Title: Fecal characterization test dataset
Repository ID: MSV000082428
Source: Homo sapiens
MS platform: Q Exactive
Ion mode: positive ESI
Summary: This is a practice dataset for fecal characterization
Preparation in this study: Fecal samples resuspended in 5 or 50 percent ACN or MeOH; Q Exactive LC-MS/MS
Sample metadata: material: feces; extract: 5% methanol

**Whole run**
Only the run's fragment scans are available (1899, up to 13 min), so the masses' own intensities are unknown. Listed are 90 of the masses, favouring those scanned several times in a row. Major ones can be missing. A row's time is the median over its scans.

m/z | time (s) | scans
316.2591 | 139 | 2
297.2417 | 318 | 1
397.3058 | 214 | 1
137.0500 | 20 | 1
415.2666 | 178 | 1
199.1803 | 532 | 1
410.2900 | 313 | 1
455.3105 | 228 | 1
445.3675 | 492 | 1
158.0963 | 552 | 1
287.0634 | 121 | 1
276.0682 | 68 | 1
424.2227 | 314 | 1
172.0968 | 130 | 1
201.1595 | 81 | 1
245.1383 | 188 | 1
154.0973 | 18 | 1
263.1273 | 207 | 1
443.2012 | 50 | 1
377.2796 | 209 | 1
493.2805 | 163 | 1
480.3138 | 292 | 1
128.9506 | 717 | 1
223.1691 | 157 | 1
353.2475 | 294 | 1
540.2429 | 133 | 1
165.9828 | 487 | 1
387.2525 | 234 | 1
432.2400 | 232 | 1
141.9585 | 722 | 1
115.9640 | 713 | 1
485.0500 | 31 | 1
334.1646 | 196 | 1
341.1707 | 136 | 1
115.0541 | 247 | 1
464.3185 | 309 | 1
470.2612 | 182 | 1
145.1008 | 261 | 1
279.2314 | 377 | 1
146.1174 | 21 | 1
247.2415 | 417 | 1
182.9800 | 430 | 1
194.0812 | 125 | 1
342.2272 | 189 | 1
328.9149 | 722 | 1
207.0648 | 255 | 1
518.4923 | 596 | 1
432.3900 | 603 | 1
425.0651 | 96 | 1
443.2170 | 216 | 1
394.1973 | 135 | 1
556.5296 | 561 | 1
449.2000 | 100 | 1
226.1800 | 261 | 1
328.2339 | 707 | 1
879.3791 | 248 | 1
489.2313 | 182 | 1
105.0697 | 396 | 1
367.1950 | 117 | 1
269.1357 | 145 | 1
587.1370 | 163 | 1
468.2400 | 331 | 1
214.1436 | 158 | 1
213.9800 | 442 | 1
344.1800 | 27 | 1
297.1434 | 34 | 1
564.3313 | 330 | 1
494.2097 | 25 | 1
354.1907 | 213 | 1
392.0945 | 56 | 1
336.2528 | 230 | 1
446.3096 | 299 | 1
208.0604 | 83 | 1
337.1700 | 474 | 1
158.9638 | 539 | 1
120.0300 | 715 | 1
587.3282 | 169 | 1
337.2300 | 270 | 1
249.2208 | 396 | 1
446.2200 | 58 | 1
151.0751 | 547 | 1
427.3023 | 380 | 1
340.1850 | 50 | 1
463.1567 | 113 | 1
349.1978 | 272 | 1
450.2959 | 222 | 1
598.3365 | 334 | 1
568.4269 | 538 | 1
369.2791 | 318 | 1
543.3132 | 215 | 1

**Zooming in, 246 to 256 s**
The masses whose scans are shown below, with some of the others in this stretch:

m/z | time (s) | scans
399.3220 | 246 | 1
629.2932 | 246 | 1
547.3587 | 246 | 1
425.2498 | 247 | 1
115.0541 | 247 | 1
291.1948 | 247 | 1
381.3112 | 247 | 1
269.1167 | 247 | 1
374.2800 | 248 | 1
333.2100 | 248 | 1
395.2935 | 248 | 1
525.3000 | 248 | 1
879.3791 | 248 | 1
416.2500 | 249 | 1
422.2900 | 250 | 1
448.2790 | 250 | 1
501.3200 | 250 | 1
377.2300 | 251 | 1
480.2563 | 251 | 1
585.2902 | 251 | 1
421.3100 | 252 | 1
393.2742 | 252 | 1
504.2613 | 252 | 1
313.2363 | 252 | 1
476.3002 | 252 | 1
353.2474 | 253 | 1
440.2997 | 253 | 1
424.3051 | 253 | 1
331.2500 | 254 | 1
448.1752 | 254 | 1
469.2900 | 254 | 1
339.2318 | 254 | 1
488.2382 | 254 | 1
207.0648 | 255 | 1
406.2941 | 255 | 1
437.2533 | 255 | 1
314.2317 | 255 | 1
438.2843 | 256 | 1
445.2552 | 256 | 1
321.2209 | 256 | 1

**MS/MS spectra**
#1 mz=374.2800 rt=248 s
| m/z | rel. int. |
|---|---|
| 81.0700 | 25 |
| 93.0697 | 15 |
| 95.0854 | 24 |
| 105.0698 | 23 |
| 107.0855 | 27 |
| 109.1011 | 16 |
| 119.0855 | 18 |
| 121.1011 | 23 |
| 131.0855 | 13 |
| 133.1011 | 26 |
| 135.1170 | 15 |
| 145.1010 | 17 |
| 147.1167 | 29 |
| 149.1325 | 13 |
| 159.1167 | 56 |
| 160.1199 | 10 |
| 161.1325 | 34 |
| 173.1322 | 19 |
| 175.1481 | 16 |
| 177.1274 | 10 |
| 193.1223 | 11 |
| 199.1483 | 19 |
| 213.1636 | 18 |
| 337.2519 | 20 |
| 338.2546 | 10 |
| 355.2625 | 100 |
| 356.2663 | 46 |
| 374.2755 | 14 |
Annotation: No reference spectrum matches. No formula scored well. Small ions: 173.1322 C13H17+, 161.1325 C12H17+, 159.1167 C12H15+, 149.1325 C11H17+, 147.1167 C11H15+, 145.1010 C11H13+, 135.1170 C10H15+, 133.1011 C10H13+, 131.0855 C10H11+, 121.1011 C9H13+, 119.0855 C9H11+, 109.1011 C8H13+, 107.0855 C8H11+, 105.0698 C8H9+, 95.0854 C7H11+, 93.0697 C7H9+, 81.0700 C6H9+.

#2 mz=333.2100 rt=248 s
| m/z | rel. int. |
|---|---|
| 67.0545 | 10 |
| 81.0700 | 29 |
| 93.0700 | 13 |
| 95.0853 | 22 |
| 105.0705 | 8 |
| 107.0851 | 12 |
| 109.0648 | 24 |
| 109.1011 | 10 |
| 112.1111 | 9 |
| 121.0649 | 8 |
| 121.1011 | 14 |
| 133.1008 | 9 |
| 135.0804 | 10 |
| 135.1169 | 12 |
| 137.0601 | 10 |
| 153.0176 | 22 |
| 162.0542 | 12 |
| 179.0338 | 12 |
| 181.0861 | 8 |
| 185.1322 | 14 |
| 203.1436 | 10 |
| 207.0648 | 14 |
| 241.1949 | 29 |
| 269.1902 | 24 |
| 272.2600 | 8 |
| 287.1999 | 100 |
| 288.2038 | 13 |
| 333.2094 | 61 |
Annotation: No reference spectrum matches. No formula scored well. Small ions: 135.1169 C10H15+, 133.1008 C10H13+, 121.1011 C9H13+, 121.0649 C8H9O+, 109.1011 C8H13+, 109.0648 C7H9O+, 107.0851 C8H11+, 95.0853 C7H11+, 93.0700 C7H9+, 81.0700 C6H9+, 67.0545 C5H7+.

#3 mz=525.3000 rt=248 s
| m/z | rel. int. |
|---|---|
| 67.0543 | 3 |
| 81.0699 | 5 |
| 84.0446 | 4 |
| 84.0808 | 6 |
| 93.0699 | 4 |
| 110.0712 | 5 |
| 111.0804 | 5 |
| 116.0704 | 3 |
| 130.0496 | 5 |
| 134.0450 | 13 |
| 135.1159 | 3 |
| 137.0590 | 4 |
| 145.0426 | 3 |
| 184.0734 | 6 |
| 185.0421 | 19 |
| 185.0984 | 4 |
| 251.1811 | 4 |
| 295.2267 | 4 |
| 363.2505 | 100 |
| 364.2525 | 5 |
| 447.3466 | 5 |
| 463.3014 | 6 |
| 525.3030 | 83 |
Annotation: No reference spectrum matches. No formula scored well. Small ions: 111.0804 C7H11O+, 84.0808 C5H10N+, 81.0699 C6H9+.

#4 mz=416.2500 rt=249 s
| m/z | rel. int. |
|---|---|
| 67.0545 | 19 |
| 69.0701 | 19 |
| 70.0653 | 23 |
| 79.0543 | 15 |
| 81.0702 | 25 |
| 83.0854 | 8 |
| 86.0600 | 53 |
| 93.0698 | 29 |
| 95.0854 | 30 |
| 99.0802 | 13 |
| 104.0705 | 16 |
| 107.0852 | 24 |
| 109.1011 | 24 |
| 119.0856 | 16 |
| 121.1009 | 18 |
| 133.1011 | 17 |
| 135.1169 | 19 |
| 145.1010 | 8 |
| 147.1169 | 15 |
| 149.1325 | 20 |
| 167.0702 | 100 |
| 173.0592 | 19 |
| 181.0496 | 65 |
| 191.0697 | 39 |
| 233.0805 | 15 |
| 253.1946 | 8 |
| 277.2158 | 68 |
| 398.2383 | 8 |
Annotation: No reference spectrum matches. No formula scored well. Small ions: 149.1325 C11H17+, 147.1169 C11H15+, 145.1010 C11H13+, 135.1169 C10H15+, 133.1011 C10H13+, 121.1009 C9H13+, 119.0856 C9H11+, 109.1011 C8H13+, 107.0852 C8H11+, 104.0705 C4H10NO2+, 99.0802 C6H11O+, 95.0854 C7H11+, 93.0698 C7H9+, 86.0600 C4H8NO+, 83.0854 C6H11+, 81.0702 C6H9+, 79.0543 C6H7+, 70.0653 C4H8N+, 69.0701 C5H9+, 67.0545 C5H7+. Often a marker: 70.0653 (proline immonium); isomers are possible.

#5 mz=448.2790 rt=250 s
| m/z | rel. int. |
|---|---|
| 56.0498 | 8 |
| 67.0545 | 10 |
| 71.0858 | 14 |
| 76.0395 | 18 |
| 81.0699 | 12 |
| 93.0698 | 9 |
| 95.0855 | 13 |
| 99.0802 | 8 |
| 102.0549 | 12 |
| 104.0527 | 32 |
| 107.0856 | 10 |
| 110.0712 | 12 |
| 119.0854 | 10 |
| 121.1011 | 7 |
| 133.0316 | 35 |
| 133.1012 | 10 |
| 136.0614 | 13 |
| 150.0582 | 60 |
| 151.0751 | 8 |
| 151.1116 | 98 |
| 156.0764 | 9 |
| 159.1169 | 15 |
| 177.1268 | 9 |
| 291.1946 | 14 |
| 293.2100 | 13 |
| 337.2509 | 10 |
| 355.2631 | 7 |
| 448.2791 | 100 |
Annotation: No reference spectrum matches. No formula scored well. Small ions: 159.1169 C12H15+, 156.0764 C6H10N3O2+, 151.1116 C10H15O+, 136.0614 C5H6N5+, 133.1012 C10H13+, 121.1011 C9H13+, 119.0854 C9H11+, 110.0712 C5H8N3+, 107.0856 C8H11+, 102.0549 C4H8NO2+, 99.0802 C6H11O+, 95.0855 C7H11+, 93.0698 C7H9+, 81.0699 C6H9+, 76.0395 C2H6NO2+, 71.0858 C5H11+, 67.0545 C5H7+, 56.0498 C3H6N+.

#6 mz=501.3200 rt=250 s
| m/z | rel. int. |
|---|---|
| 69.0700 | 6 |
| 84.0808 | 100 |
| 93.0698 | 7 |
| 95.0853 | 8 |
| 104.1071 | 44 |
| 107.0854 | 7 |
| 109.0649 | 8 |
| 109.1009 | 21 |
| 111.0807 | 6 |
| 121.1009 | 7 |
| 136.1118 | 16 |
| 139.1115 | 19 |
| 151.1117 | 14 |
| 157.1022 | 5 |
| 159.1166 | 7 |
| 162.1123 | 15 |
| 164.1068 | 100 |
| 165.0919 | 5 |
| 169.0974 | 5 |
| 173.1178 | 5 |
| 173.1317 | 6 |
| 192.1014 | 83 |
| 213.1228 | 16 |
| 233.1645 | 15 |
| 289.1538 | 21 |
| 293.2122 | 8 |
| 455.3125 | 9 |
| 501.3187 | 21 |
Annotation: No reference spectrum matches. No formula scored well. Small ions: 169.0974 C8H13N2O2+, 164.1068 C10H14NO+, 162.1123 C7H16NO3+, 159.1166 C12H15+, 151.1117 C10H15O+, 139.1115 C9H15O+, 136.1118 C9H14N+, 121.1009 C9H13+, 111.0807 C7H11O+, 109.1009 C8H13+, 109.0649 C7H9O+, 107.0854 C8H11+, 104.1071 C5H14NO+, 95.0853 C7H11+, 93.0698 C7H9+, 84.0808 C5H10N+, 69.0700 C5H9+. Often a marker: 104.1071 (choline), 84.0808 (lysine or pipecolate immonium); isomers are possible.

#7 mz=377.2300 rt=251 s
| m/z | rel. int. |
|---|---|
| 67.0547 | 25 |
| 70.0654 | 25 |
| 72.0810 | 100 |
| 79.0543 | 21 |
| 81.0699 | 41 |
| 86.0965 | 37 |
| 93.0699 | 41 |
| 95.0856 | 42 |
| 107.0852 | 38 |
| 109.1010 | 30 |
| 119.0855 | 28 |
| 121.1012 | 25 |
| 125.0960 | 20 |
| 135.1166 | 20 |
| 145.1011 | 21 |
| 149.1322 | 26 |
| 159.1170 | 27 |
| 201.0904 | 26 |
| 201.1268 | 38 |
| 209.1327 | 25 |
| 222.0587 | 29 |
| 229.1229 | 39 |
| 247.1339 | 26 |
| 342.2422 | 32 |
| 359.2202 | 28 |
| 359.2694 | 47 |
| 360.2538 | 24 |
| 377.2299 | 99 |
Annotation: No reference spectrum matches. No formula scored well. Losses from the precursor: H2O to 359.2202. Small ions: 159.1170 C12H15+, 149.1322 C11H17+, 145.1011 C11H13+, 135.1166 C10H15+, 125.0960 C8H13O+, 121.1012 C9H13+, 119.0855 C9H11+, 109.1010 C8H13+, 107.0852 C8H11+, 95.0856 C7H11+, 93.0699 C7H9+, 86.0965 C5H12N+, 81.0699 C6H9+, 79.0543 C6H7+, 72.0810 C4H10N+, 70.0654 C4H8N+, 67.0547 C5H7+. Often a marker: 86.0965 (leucine or isoleucine immonium), 70.0654 (proline immonium); isomers are possible.

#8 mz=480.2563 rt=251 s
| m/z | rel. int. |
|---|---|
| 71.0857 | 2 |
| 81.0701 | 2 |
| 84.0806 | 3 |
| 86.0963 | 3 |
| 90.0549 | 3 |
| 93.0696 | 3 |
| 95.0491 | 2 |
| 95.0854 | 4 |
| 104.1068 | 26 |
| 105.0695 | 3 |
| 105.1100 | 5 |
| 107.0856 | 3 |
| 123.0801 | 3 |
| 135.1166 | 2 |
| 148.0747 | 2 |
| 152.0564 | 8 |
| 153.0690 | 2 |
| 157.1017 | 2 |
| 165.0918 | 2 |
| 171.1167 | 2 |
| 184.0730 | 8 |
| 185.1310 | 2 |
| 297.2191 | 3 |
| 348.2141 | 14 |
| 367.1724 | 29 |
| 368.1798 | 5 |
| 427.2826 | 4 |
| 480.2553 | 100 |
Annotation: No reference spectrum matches. Formula candidates: C23H39NNaO8+, score 0.14. Losses from the precursor: C5H8O4 to 348.2141. Small ions: 171.1167 C13H15+, 157.1017 C12H13+, 135.1166 C10H15+, 123.0801 C8H11O+, 107.0856 C8H11+, 105.0695 C8H9+, 104.1068 C5H14NO+, 95.0854 C7H11+, 95.0491 C6H7O+, 93.0696 C7H9+, 90.0549 C3H8NO2+, 86.0963 C5H12N+, 84.0806 C5H10N+, 81.0701 C6H9+, 71.0857 C5H11+. Often a marker: 104.1068 (choline); isomers are possible.

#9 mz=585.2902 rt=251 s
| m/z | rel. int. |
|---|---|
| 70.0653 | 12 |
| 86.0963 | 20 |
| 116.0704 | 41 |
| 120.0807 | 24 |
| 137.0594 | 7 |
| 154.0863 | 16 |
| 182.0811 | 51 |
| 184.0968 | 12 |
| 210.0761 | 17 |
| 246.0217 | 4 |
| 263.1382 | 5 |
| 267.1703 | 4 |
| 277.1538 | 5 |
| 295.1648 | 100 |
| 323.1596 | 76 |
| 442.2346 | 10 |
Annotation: Ion C30H41N4O8+, likely [M+H]+ of C30H40N4O8; structure open. (p = 0.77).
Fragment ions: 70.0653: C4H8N+; 86.0963: C5H12N+; 116.0704: C5H10NO2+; 120.0807: C8H10N+; 137.0594: C8H9O2+; 154.0863: C8H12NO2+; 182.0811: C9H12NO3+; 184.0968: C9H14NO3+; 210.0761: C10H12NO4+; 263.1382: C14H19N2O3+; 277.1538: C15H21N2O3+; 295.1648: C15H23N2O4+; 323.1596: C16H23N2O5+

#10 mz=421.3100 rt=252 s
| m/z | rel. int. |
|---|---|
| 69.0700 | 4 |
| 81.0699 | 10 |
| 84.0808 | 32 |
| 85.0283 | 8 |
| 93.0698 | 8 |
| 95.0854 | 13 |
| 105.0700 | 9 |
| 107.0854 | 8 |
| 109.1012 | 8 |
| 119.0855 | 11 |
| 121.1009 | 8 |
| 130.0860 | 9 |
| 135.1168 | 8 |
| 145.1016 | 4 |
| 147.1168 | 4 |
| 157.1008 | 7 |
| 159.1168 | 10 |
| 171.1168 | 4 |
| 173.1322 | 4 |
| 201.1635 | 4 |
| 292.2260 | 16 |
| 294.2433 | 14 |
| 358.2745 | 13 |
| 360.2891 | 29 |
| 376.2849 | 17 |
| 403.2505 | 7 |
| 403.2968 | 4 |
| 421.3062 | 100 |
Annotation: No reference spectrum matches. No formula scored well. Small ions: 173.1322 C13H17+, 171.1168 C13H15+, 159.1168 C12H15+, 157.1008 C12H13+, 147.1168 C11H15+, 145.1016 C11H13+, 135.1168 C10H15+, 130.0860 C6H12NO2+, 121.1009 C9H13+, 119.0855 C9H11+, 109.1012 C8H13+, 107.0854 C8H11+, 105.0700 C8H9+, 95.0854 C7H11+, 93.0698 C7H9+, 85.0283 C4H5O2+, 84.0808 C5H10N+, 81.0699 C6H9+, 69.0700 C5H9+. Often a marker: 84.0808 (lysine or pipecolate immonium); isomers are possible.

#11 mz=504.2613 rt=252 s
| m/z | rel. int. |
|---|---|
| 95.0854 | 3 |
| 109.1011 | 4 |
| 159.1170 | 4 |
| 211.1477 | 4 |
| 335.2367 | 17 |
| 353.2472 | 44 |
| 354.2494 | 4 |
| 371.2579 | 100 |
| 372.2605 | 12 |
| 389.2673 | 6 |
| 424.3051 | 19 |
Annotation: Ion C24H42NO8S+, likely [M+NH4]+ of C24H38O8S; structure open.

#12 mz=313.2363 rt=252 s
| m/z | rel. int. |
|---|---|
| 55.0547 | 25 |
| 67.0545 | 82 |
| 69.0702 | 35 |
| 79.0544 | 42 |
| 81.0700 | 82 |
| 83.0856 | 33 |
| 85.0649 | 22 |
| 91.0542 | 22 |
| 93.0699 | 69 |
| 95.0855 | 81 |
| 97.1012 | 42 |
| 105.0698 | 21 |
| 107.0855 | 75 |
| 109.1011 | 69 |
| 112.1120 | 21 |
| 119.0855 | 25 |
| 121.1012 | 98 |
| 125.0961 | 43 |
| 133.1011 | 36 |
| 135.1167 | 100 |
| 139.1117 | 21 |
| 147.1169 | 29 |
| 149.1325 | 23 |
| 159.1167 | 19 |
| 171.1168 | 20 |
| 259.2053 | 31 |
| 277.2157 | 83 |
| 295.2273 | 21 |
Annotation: Tentatively the lipid FA 18:1;O3 (C18H34O5, [M+H-H2O]+). (p = 0.50).
Fragment ions: 55.0547: C4H7+; 67.0545: C5H7+; 69.0702: C5H9+; 79.0544: C6H7+; 81.0700: C6H9+; 83.0856: C6H11+; 85.0649: C5H9O+; 91.0542: C7H7+; 93.0699: C7H9+; 95.0855: C7H11+; 97.1012: C7H13+; 105.0698: C8H9+; 107.0855: C8H11+; 109.1011: C8H13+; 119.0855: C9H11+; 121.1012: C9H13+; 125.0961: C8H13O+; 133.1011: C10H13+; 135.1167: C10H15+; 139.1117: C9H15O+; 147.1169: C11H15+; 149.1325: C11H17+; 159.1167: C12H15+; 171.1168: C13H15+; 259.2053: C18H27O+ (loss of 3 H2O); 277.2157: C18H29O2+ (loss of 2 H2O); 295.2273: C18H31O3+ (loss of H2O)

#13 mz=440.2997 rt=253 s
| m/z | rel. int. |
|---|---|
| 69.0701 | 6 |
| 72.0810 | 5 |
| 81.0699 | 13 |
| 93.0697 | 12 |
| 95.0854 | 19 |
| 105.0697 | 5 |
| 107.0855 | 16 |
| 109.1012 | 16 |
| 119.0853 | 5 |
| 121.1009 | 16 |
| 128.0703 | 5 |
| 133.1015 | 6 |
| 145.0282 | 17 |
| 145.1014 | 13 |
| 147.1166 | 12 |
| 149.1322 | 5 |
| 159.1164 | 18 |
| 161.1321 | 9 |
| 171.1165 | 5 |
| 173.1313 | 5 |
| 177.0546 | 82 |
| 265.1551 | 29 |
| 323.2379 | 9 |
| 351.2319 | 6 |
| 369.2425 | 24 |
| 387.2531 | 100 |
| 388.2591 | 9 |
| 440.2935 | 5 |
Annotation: Ion C24H42NO6+, likely [M+NH4]+ of C24H38O6; structure open. (p = 0.71).
Fragment ions: 69.0701: C5H9+; 81.0699: C6H9+; 93.0697: C7H9+; 95.0854: C7H11+; 105.0697: C8H9+; 107.0855: C8H11+; 109.1012: C8H13+; 119.0853: C9H11+; 121.1009: C9H13+; 133.1015: C10H13+; 145.0282: C9H5O2+; 145.1014: C11H13+; 147.1166: C11H15+; 149.1322: C11H17+; 159.1164: C12H15+; 161.1321: C12H17+; 171.1165: C13H15+; 177.0546: C10H9O3+; 323.2379: C23H31O+; 351.2319: C24H31O2+; 369.2425: C24H33O3+; 387.2531: C24H35O4+ (loss of 2 H2O + NH3)

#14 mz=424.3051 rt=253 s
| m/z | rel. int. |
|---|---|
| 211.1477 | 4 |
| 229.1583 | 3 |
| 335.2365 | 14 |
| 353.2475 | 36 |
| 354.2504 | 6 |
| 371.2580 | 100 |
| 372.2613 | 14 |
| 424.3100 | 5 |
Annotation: Likely 3-Dehydrocholic acid, CC(CCC(=O)O)C1CCC2C3C(O)CC4CC(=O)CCC4(C)C3CC(O)C12C or a close isomer (C24H38O5, [M+NH4]+). (p = 0.88). Class: Steroids and steroid derivatives.
Structure candidates for C24H38O5 [M+NH4]+, most likely first: 3-Dehydrocholic acid, CC(CCC(=O)O)C1CCC2C3C(O)CC4CC(=O)CCC4(C)C3CC(O)C12C, p=0.39; none of these, p=0.61
Fragment ions: 335.2365: C24H31O+; 353.2475: C24H33O2+; 371.2580: C24H35O3+ (loss of 2 H2O + NH3); 424.3100: C24H42NO5+ (precursor)

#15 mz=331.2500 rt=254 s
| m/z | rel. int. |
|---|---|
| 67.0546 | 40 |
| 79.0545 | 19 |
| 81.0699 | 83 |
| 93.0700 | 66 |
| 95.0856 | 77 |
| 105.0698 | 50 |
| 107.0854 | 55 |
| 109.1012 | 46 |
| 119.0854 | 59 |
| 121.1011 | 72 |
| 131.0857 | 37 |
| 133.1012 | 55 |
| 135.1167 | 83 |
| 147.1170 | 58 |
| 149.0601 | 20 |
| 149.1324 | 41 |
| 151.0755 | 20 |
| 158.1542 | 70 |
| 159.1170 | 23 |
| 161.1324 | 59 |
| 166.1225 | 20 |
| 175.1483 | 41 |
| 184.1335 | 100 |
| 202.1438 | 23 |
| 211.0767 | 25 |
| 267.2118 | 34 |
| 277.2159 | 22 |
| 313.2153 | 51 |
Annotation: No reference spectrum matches. No formula scored well. Small ions: 166.1225 C10H16NO+, 158.1542 C9H20NO+, 131.0857 C10H11+, 121.1011 C9H13+, 119.0854 C9H11+, 109.1012 C8H13+, 107.0854 C8H11+, 105.0698 C8H9+, 95.0856 C7H11+, 93.0700 C7H9+, 81.0699 C6H9+, 79.0545 C6H7+, 67.0546 C5H7+.

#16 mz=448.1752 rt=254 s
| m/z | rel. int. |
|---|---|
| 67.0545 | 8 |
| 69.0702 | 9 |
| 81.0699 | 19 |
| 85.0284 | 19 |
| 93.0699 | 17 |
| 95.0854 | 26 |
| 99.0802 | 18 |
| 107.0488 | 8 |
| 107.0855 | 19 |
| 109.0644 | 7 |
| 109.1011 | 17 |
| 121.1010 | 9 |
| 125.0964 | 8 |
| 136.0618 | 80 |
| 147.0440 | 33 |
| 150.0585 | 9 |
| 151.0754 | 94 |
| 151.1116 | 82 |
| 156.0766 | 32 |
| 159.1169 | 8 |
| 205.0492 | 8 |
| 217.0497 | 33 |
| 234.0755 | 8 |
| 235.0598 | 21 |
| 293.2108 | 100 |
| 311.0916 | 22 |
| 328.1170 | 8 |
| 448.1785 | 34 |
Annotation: Ion formula C26H26NO6+; adduct and structure open. This scan alone may not settle the call. (p = 0.92).
Fragment ions: 67.0545: C5H7+; 69.0702: C5H9+; 81.0699: C6H9+; 85.0284: C4H5O2+; 93.0699: C7H9+; 95.0854: C7H11+; 99.0802: C6H11O+; 107.0488: C7H7O+; 107.0855: C8H11+; 109.0644: C7H9O+; 109.1011: C8H13+; 121.1010: C9H13+; 125.0964: C8H13O+; 147.0440: C9H7O2+; 151.0754: C9H11O2+; 151.1116: C10H15O+; 159.1169: C12H15+; 205.0492: C11H9O4+; 217.0497: C12H9O4+; 234.0755: C12H12NO4+; 235.0598: C12H11O5+; 311.0916: C18H15O5+; 328.1170: C18H18NO5+; 448.1785: C26H26NO6+ (precursor)

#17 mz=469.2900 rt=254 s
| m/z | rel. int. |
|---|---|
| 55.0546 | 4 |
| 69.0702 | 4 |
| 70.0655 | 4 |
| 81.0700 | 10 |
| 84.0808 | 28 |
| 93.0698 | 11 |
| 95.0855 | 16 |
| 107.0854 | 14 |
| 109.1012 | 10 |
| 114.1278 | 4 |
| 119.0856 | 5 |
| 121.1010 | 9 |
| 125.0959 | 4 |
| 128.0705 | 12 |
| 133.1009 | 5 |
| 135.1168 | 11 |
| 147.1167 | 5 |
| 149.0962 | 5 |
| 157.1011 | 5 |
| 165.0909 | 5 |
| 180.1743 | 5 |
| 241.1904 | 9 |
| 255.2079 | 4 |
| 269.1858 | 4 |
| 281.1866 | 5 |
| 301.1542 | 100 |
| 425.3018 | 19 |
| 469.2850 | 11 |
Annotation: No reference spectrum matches. No formula scored well. Losses from the precursor: CO2 to 425.3018. Small ions: 135.1168 C10H15+, 128.0705 C6H10NO2+, 121.1010 C9H13+, 109.1012 C8H13+, 107.0854 C8H11+, 95.0855 C7H11+, 93.0698 C7H9+, 84.0808 C5H10N+, 81.0700 C6H9+. Often a marker: 84.0808 (lysine or pipecolate immonium); isomers are possible.

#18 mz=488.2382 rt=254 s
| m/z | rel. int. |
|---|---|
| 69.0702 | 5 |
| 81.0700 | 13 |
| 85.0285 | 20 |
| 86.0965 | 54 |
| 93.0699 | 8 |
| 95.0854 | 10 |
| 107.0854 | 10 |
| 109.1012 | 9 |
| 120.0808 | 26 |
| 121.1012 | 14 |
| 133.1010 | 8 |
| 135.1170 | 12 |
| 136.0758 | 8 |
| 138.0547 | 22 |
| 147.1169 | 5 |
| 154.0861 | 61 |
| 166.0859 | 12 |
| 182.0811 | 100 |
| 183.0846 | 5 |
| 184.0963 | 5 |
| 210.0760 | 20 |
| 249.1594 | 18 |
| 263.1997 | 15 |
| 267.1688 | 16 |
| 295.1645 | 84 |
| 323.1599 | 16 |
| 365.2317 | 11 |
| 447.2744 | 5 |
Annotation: Tentative composition C25H34N3O7+. (p = 0.54).
Fragment ions: 69.0702: C5H9+; 81.0700: C6H9+; 85.0285: C4H5O2+; 86.0965: C5H12N+; 93.0699: C7H9+; 95.0854: C7H11+; 107.0854: C8H11+; 109.1012: C8H13+; 120.0808: C8H10N+; 121.1012: C9H13+; 133.1010: C10H13+; 135.1170: C10H15+; 136.0758: C8H10NO+; 138.0547: C7H8NO2+; 147.1169: C11H15+; 154.0861: C8H12NO2+; 166.0859: C9H12NO2+; 182.0811: C9H12NO3+; 184.0963: C9H14NO3+; 210.0760: C10H12NO4+; 249.1594: C14H21N2O2+; 263.1997: C17H27O2+; 295.1645: C15H23N2O4+; 323.1599: C16H23N2O5+

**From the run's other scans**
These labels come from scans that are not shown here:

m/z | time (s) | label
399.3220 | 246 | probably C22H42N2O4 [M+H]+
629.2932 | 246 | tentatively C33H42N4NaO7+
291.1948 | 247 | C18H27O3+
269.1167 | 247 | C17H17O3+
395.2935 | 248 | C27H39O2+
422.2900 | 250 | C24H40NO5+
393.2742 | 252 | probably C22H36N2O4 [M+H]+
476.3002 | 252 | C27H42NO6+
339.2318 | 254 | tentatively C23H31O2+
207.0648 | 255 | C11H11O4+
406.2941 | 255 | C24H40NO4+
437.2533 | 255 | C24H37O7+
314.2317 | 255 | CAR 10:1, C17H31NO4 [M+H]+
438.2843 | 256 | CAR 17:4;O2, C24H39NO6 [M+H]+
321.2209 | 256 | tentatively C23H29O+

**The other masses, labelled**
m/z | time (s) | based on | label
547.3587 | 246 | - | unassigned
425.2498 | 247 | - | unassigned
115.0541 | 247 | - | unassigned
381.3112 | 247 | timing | probably [M+H-H2O]+ of the molecule that gives 399.3220 (C22H42N2O4)
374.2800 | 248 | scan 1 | unassigned
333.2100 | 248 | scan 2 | unassigned
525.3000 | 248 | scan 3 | unassigned
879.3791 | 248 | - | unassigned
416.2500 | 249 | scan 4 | unassigned
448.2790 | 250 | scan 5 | unassigned
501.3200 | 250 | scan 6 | unassigned
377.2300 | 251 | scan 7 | unassigned
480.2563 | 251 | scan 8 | unassigned
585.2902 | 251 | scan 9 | probably C30H40N4O8 [M+H]+
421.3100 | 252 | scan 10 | unassigned
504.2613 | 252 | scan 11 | probably C24H38O8S [M+NH4]+
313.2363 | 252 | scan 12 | tentatively FA 18:1;O3, C18H34O5 [M+H-H2O]+
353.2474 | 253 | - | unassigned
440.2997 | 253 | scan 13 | probably C24H38O6 [M+NH4]+
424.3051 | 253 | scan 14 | likely 3-Dehydrocholic acid or an isomer, C24H38O5 [M+NH4]+
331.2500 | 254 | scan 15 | unassigned
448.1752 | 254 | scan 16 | probably C26H26NO6+
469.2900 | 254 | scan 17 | unassigned
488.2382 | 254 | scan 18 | tentatively C25H34N3O7+
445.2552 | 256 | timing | probably [M+Na]+ of the molecule that gives 440.2997 (C24H38O6)

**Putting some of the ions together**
- At 246 s, 2 masses probably come from one molecule, C22H42N2O4: 399.3220 [M+H]+ and 381.3112 [M+H-H2O]+.
- At 253 s, 2 masses probably come from one molecule, C24H38O6: 440.2997 [M+NH4]+ and 445.2552 [M+Na]+.